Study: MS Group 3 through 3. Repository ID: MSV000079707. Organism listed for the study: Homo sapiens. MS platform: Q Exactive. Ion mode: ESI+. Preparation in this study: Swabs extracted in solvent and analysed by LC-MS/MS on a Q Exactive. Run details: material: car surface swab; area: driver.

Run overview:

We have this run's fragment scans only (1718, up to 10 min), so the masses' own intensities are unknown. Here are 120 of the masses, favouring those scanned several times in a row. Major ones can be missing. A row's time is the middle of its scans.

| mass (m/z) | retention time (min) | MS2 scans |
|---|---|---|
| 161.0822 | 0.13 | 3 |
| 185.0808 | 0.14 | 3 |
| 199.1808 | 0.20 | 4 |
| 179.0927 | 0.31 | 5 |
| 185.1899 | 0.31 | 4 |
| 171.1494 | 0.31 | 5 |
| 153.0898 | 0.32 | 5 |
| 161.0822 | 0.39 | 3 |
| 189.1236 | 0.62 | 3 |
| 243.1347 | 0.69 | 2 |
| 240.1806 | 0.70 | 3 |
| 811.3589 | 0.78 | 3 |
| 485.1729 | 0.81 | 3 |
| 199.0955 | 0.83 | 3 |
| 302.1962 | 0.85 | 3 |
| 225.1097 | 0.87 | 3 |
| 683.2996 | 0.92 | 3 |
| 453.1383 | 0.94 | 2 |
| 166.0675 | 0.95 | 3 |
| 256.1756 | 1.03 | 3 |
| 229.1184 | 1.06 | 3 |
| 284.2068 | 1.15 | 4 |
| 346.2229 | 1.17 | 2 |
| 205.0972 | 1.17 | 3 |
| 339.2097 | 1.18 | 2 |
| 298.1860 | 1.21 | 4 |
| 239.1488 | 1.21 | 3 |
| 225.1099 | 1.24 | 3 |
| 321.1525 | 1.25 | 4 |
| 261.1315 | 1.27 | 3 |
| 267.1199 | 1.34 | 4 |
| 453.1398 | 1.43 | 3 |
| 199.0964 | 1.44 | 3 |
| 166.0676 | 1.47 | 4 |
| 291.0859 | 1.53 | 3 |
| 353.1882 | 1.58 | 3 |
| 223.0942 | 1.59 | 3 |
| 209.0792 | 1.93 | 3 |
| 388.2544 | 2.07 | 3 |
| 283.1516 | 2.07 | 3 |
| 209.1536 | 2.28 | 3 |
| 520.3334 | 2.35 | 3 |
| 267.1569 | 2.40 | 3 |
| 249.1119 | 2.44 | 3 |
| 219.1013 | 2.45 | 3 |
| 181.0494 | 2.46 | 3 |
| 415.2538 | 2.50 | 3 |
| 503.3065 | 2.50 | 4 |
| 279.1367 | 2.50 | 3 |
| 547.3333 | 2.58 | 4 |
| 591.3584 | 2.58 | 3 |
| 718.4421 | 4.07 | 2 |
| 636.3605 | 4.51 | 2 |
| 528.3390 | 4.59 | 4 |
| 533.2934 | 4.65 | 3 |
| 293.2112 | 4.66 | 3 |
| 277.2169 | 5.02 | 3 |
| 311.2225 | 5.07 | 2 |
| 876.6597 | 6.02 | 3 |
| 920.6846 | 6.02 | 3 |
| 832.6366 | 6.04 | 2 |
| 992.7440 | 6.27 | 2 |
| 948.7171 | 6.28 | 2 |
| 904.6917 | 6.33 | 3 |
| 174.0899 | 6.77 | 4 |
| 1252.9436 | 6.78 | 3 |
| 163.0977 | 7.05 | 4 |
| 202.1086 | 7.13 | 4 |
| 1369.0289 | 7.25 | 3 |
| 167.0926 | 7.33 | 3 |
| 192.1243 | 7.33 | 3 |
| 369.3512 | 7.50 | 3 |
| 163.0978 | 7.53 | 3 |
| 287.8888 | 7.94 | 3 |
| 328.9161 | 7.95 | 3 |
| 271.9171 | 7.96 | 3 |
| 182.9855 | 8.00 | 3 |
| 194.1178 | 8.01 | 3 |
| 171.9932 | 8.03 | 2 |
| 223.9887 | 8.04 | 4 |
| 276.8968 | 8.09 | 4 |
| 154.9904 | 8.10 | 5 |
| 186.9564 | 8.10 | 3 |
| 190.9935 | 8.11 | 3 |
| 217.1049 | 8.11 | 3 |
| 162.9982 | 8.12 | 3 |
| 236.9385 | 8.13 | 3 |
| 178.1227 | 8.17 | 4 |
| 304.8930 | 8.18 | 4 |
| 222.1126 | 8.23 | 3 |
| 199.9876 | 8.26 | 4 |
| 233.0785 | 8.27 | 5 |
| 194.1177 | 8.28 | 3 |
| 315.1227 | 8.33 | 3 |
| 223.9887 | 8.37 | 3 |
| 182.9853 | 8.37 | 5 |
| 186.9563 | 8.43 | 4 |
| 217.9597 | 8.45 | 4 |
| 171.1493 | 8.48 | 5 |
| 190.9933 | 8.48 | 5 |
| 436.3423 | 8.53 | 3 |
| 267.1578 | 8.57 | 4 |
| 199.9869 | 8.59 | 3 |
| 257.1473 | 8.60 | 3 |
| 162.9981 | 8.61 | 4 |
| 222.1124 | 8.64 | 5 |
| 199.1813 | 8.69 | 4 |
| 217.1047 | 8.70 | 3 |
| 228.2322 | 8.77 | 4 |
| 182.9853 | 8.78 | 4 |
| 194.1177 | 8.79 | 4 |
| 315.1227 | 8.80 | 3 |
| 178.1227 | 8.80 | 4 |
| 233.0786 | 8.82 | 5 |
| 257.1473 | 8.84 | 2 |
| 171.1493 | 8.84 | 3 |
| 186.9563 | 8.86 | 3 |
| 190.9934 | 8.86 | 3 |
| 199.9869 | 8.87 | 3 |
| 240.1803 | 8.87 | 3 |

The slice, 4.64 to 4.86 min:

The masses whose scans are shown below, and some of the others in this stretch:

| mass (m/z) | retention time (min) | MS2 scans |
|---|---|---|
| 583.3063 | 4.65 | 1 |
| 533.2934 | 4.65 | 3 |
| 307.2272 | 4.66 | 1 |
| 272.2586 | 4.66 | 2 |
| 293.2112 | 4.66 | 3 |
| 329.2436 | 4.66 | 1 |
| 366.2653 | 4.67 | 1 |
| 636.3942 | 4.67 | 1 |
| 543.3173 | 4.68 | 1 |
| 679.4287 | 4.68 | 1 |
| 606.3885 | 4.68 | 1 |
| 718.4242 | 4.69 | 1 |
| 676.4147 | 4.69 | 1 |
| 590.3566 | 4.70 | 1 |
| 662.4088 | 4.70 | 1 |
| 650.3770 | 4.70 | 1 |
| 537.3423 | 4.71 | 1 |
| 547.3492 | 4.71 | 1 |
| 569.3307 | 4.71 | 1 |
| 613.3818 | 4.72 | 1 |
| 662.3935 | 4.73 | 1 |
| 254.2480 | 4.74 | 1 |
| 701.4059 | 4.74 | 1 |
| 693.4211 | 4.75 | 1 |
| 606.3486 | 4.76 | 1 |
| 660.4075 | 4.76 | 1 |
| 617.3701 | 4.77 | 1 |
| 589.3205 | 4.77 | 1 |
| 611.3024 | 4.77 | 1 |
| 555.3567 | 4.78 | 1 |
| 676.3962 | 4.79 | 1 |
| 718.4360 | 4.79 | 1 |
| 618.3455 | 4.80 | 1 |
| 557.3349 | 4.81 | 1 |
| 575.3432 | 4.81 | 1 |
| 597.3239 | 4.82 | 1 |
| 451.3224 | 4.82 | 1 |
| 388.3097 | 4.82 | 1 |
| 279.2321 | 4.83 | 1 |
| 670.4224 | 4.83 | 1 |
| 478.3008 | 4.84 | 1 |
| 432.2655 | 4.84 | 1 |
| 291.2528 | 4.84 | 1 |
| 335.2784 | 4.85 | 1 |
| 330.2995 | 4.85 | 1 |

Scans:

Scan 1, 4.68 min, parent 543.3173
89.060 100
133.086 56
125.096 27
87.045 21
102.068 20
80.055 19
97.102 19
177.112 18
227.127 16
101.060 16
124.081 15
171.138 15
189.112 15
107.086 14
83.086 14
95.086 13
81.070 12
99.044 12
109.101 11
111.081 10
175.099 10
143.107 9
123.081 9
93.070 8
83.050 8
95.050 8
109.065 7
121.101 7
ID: Ion formula probably C28H47O10+. A better scan would help confirm this.
Fragment ions: 227.127 C12H19O4+; 189.112 C9H17O4+; 171.138 C10H19O2+; 143.107 C8H15O2+; 125.096 C8H13O+; 123.081 C8H11O+; 121.101 C9H13+; 111.081 C7H11O+; 109.101 C8H13+; 109.065 C7H9O+; 107.086 C8H11+; 101.060 C5H9O2+; 99.044 C5H7O2+; 97.102 C7H13+; 95.086 C7H11+; 95.050 C6H7O+; 93.070 C7H9+; 89.060 C4H9O2+; 87.045 C4H7O2+; 83.086 C6H11+; 83.050 C5H7O+; 81.070 C6H9+

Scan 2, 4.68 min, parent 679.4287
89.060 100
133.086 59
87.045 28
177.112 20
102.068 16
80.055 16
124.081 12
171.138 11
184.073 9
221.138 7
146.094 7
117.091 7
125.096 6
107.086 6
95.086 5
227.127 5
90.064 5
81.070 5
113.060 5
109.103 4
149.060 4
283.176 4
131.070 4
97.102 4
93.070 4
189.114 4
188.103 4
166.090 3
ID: Low-mass fragments fit 125.096 C8H13O+, 117.091 C6H13O2+, 107.086 C8H11+, 95.086 C7H11+, 89.060 C4H9O2+, 87.045 C4H7O2+. Formula candidates: C34H63O13+ 0.12. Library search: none.

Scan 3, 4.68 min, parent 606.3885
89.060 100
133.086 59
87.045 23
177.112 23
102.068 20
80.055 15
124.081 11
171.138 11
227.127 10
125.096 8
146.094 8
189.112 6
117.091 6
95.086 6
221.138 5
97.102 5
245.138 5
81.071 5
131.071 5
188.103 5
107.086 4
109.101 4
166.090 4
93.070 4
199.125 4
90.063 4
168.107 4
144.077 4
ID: Low-mass fragments fit 125.096 C8H13O+, 117.091 C6H13O2+, 97.102 C7H13+, 95.086 C7H11+, 89.060 C4H9O2+, 87.045 C4H7O2+. No confident formula. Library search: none.

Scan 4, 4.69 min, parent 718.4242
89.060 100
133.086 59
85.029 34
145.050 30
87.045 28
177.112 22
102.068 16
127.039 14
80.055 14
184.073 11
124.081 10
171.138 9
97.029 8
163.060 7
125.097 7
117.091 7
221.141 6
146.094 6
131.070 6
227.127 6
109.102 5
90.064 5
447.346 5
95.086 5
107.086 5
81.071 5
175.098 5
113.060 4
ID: Low-mass fragments fit 131.070 C6H11O3+, 127.039 C6H7O3+, 125.097 C8H13O+, 117.091 C6H13O2+, 109.102 C8H13+, 97.029 C5H5O2+, 89.060 C4H9O2+, 87.045 C4H7O2+, 85.029 C4H5O2+. No confident formula. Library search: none.

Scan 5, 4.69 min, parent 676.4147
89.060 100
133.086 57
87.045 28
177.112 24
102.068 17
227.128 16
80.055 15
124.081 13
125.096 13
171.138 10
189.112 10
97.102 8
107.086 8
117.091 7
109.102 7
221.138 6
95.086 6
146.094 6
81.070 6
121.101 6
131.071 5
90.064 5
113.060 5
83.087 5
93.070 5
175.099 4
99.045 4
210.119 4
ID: Low-mass fragments fit 131.071 C6H11O3+, 125.096 C8H13O+, 121.101 C9H13+, 117.091 C6H13O2+, 109.102 C8H13+, 107.086 C8H11+, 97.102 C7H13+, 95.086 C7H11+, 89.060 C4H9O2+, 87.045 C4H7O2+, 81.070 C6H9+. No confident formula. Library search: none.

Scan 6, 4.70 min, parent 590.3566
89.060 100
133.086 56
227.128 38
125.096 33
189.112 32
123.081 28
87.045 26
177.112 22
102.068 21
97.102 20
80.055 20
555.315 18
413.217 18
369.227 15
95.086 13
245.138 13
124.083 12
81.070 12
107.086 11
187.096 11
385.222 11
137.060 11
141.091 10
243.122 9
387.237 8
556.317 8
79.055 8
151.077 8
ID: Low-mass fragments fit 125.096 C8H13O+, 123.081 C8H11O+, 107.086 C8H11+, 97.102 C7H13+, 95.086 C7H11+, 89.060 C4H9O2+, 87.045 C4H7O2+, 81.070 C6H9+, 79.055 C6H7+. No confident formula. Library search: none.

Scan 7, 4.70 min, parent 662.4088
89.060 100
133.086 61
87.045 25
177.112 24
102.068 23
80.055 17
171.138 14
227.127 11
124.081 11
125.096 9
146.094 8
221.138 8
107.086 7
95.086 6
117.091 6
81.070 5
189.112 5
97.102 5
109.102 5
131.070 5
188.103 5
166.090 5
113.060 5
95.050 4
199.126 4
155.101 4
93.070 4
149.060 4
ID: Low-mass fragments fit 131.070 C6H11O3+, 125.096 C8H13O+, 117.091 C6H13O2+, 109.102 C8H13+, 107.086 C8H11+, 97.102 C7H13+, 95.086 C7H11+, 89.060 C4H9O2+, 87.045 C4H7O2+, 81.070 C6H9+. Formula candidates: C33H60NO12+ 0.17. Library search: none.

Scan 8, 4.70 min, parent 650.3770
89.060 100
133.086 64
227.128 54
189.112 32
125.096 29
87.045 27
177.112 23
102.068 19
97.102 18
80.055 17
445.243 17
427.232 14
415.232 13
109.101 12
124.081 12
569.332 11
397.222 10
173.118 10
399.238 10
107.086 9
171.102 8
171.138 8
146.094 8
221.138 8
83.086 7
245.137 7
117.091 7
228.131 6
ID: Ion formula probably C31H56NO13+.
Fragment ions: 569.332 C30H49O10+; 445.243 C22H37O9+; 427.232 C22H35O8+; 415.232 C21H35O8+; 399.238 C21H35O7+; 397.222 C21H33O7+; 245.137 C12H21O5+; 227.128 C12H19O4+; 221.138 C10H21O5+; 189.112 C9H17O4+; 173.118 C9H17O3+; 171.138 C10H19O2+; 171.102 C9H15O3+; 125.096 C8H13O+; 117.091 C6H13O2+; 109.101 C8H13+; 107.086 C8H11+; 97.102 C7H13+; 89.060 C4H9O2+; 87.045 C4H7O2+; 83.086 C6H11+

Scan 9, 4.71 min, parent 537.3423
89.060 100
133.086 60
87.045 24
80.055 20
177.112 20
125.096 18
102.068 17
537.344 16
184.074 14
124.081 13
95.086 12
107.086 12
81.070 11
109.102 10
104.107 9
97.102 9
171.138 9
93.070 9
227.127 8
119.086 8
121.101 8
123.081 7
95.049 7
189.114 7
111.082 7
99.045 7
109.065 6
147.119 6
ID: Ion formula probably C30H49O8+. A better scan would help confirm this.
Fragment ions: 537.344 C30H49O8+ precursor; 227.127 C12H19O4+; 171.138 C10H19O2+; 125.096 C8H13O+; 123.081 C8H11O+; 121.101 C9H13+; 119.086 C9H11+; 109.102 C8H13+; 109.065 C7H9O+; 107.086 C8H11+; 99.045 C5H7O2+; 97.102 C7H13+; 95.086 C7H11+; 95.049 C6H7O+; 93.070 C7H9+; 87.045 C4H7O2+; 81.070 C6H9+

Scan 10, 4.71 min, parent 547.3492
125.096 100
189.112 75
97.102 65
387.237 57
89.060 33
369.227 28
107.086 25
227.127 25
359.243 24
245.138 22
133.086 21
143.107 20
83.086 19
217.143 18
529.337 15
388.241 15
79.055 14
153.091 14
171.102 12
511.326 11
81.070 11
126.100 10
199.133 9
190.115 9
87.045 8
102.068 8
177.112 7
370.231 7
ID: Ion C28H51O10+, likely [M+H]+ of C28H50O10; structure open.
Fragment ions: 529.337 C28H49O9+; 511.326 C28H47O8+; 387.237 C20H35O7+; 369.227 C20H33O6+; 359.243 C19H35O6+; 245.138 C12H21O5+; 227.127 C12H19O4+; 217.143 C11H21O4+; 199.133 C11H19O3+; 189.112 C9H17O4+; 171.102 C9H15O3+; 153.091 C9H13O2+; 143.107 C8H15O2+; 125.096 C8H13O+; 107.086 C8H11+; 97.102 C7H13+; 89.060 C4H9O2+; 87.045 C4H7O2+; 83.086 C6H11+; 81.070 C6H9+; 79.055 C6H7+

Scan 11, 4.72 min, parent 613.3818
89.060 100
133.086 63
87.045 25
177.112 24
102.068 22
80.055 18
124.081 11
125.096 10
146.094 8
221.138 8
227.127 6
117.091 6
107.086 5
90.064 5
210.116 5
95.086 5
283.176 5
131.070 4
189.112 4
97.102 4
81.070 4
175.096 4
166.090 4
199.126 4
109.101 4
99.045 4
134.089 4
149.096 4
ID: Low-mass fragments fit 125.096 C8H13O+, 117.091 C6H13O2+, 107.086 C8H11+, 89.060 C4H9O2+, 87.045 C4H7O2+. No confident formula. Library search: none.

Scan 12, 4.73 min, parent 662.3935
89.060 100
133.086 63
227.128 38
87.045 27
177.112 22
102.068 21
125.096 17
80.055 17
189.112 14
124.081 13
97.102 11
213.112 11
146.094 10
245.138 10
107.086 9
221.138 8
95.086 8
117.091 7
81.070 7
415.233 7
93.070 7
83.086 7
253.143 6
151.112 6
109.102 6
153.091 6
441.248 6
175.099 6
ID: Formula candidates: C33H60NO10S+ 0.50; C29H60NO15+ 0.21. Under C33H60NO10S+: peaks explained: 441.248 C23H37O8+, 415.233 C21H35O8+, 253.143 C14H21O4+, 245.138 C12H21O5+, 227.128 C12H19O4+, 221.138 C10H21O5+, 213.112 C11H17O4+, 189.112 C9H17O4+, 153.091 C9H13O2+, 151.112 C10H15O+, 125.096 C8H13O+, 117.091 C6H13O2+, 109.102 C8H13+, 107.086 C8H11+, 97.102 C7H13+, 95.086 C7H11+, 93.070 C7H9+, 89.060 C4H9O2+, 87.045 C4H7O2+, 83.086 C6H11+, 81.070 C6H9+. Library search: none.

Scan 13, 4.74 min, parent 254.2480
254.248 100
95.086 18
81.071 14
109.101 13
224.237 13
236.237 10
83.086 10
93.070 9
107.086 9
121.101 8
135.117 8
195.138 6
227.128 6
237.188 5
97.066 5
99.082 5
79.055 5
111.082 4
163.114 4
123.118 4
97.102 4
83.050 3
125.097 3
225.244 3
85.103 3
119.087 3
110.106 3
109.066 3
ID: Composition C16H32NO+; not identified further.
Fragment ions: 254.248 C16H32NO+ precursor; 236.237 C16H30N+; 224.237 C15H30N+; 135.117 C10H15+; 121.101 C9H13+; 109.101 C8H13+; 107.086 C8H11+; 97.066 C6H9O+; 95.086 C7H11+; 93.070 C7H9+; 83.086 C6H11+; 81.071 C6H9+

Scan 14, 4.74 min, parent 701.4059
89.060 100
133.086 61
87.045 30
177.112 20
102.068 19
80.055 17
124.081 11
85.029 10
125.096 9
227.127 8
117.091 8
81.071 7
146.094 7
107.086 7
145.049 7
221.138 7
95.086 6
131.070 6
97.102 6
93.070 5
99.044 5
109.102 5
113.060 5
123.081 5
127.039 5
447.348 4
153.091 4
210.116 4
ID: Low-mass fragments fit 131.070 C6H11O3+, 125.096 C8H13O+, 117.091 C6H13O2+, 107.086 C8H11+, 99.044 C5H7O2+, 97.102 C7H13+, 95.086 C7H11+, 93.070 C7H9+, 89.060 C4H9O2+, 87.045 C4H7O2+, 85.029 C4H5O2+, 81.071 C6H9+. No confident formula. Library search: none.

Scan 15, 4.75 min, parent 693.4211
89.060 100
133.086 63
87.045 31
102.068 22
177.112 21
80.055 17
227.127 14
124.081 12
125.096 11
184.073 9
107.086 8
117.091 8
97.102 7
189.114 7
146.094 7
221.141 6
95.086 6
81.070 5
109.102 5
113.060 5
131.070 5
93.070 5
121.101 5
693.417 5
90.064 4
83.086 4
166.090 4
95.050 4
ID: Low-mass fragments fit 125.096 C8H13O+, 117.091 C6H13O2+, 113.060 C6H9O2+, 109.102 C8H13+, 107.086 C8H11+, 97.102 C7H13+, 95.086 C7H11+, 89.060 C4H9O2+, 87.045 C4H7O2+, 81.070 C6H9+. No confident formula. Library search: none.

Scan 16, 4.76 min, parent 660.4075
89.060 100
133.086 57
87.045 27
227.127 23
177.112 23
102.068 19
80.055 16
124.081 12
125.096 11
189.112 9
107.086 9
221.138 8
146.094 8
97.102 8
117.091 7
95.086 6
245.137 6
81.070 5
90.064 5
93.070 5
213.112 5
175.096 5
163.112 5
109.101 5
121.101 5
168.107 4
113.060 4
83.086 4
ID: Low-mass fragments fit 125.096 C8H13O+, 117.091 C6H13O2+, 107.086 C8H11+, 97.102 C7H13+, 95.086 C7H11+, 93.070 C7H9+, 89.060 C4H9O2+, 87.045 C4H7O2+, 81.070 C6H9+. Formula candidates: C35H59NNaO9+ 0.21. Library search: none.

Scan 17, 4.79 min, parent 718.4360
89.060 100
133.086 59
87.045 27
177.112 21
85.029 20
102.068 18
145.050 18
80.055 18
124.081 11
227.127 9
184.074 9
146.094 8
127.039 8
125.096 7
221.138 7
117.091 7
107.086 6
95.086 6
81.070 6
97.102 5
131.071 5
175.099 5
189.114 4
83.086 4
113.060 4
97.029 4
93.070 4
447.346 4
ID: Ion formula probably C36H64NO13+.
Fragment ions: 447.346 C28H47O4+; 227.127 C12H19O4+; 221.138 C10H21O5+; 145.050 C6H9O4+; 131.071 C6H11O3+; 127.039 C6H7O3+; 125.096 C8H13O+; 117.091 C6H13O2+; 113.060 C6H9O2+; 107.086 C8H11+; 97.102 C7H13+; 97.029 C5H5O2+; 95.086 C7H11+; 93.070 C7H9+; 89.060 C4H9O2+; 87.045 C4H7O2+; 85.029 C4H5O2+; 83.086 C6H11+; 81.070 C6H9+

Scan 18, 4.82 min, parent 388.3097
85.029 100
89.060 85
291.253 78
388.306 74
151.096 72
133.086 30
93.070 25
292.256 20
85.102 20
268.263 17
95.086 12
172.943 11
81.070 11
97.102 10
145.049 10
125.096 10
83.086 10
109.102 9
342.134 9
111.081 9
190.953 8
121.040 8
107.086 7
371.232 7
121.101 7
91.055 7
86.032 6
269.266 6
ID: Low-mass fragments fit 121.101 C9H13+, 111.081 C7H11O+, 109.102 C8H13+, 107.086 C8H11+, 97.102 C7H13+, 95.086 C7H11+, 93.070 C7H9+, 91.055 C7H7+, 89.060 C4H9O2+, 85.102 C6H13+, 85.029 C4H5O2+, 83.086 C6H11+, 81.070 C6H9+. No confident formula. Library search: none.

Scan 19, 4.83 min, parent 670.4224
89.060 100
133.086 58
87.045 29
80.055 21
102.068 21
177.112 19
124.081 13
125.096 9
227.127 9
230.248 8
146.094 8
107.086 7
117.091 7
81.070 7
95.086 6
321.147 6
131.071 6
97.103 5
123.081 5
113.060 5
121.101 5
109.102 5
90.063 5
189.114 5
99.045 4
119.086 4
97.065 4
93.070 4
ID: Low-mass fragments fit 131.071 C6H11O3+, 125.096 C8H13O+, 117.091 C6H13O2+, 107.086 C8H11+, 95.086 C7H11+, 89.060 C4H9O2+, 87.045 C4H7O2+, 81.070 C6H9+. No confident formula. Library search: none.

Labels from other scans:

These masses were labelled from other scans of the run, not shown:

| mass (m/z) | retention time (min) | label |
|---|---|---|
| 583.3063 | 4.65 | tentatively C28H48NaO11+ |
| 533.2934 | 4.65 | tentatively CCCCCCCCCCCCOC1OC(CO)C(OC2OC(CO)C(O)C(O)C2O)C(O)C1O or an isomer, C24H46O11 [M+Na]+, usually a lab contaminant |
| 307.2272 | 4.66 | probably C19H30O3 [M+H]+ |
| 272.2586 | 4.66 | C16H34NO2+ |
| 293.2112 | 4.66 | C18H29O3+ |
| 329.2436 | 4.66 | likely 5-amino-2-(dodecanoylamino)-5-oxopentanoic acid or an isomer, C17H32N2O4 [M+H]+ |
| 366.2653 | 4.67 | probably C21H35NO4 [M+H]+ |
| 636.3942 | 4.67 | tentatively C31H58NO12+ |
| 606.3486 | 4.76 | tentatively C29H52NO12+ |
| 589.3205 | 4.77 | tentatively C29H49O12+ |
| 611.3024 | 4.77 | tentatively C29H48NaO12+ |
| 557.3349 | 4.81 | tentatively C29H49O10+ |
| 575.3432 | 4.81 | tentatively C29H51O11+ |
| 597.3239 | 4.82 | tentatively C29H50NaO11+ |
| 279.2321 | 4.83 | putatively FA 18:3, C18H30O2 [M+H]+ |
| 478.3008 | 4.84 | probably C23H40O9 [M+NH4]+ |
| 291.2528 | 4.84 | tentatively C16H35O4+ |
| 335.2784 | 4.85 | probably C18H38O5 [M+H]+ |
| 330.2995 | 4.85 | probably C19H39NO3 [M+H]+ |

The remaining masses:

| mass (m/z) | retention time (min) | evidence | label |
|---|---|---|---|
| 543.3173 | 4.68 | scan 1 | tentatively C28H47O10+ |
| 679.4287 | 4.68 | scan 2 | not assigned |
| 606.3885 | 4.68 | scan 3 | not assigned |
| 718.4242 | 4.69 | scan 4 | not assigned |
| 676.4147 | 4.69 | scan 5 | not assigned |
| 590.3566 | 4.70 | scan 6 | not assigned |
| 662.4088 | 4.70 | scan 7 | not assigned |
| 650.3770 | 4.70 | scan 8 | tentatively C31H56NO13+ |
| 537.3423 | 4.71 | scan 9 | tentatively C30H49O8+ |
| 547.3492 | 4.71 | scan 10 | probably C28H50O10 [M+H]+ |
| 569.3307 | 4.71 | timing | probably [M+Na]+ of the molecule that gives 547.3492 (C28H50O10) |
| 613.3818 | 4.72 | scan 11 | not assigned |
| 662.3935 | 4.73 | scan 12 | not assigned |
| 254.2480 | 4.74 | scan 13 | C16H32NO+ |
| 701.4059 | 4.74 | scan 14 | not assigned |
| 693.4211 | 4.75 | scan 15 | not assigned |
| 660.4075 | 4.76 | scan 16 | not assigned |
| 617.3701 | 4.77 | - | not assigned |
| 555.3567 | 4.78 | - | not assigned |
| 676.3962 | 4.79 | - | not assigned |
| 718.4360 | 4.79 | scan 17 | tentatively C36H64NO13+ |
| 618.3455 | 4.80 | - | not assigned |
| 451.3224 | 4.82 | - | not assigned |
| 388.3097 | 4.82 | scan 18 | not assigned |
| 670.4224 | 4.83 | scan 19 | not assigned |
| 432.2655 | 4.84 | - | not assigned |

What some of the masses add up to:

- At 4.71 min, 2 masses probably come from one molecule, C28H50O10: 547.3492 [M+H]+ and 569.3307 [M+Na]+.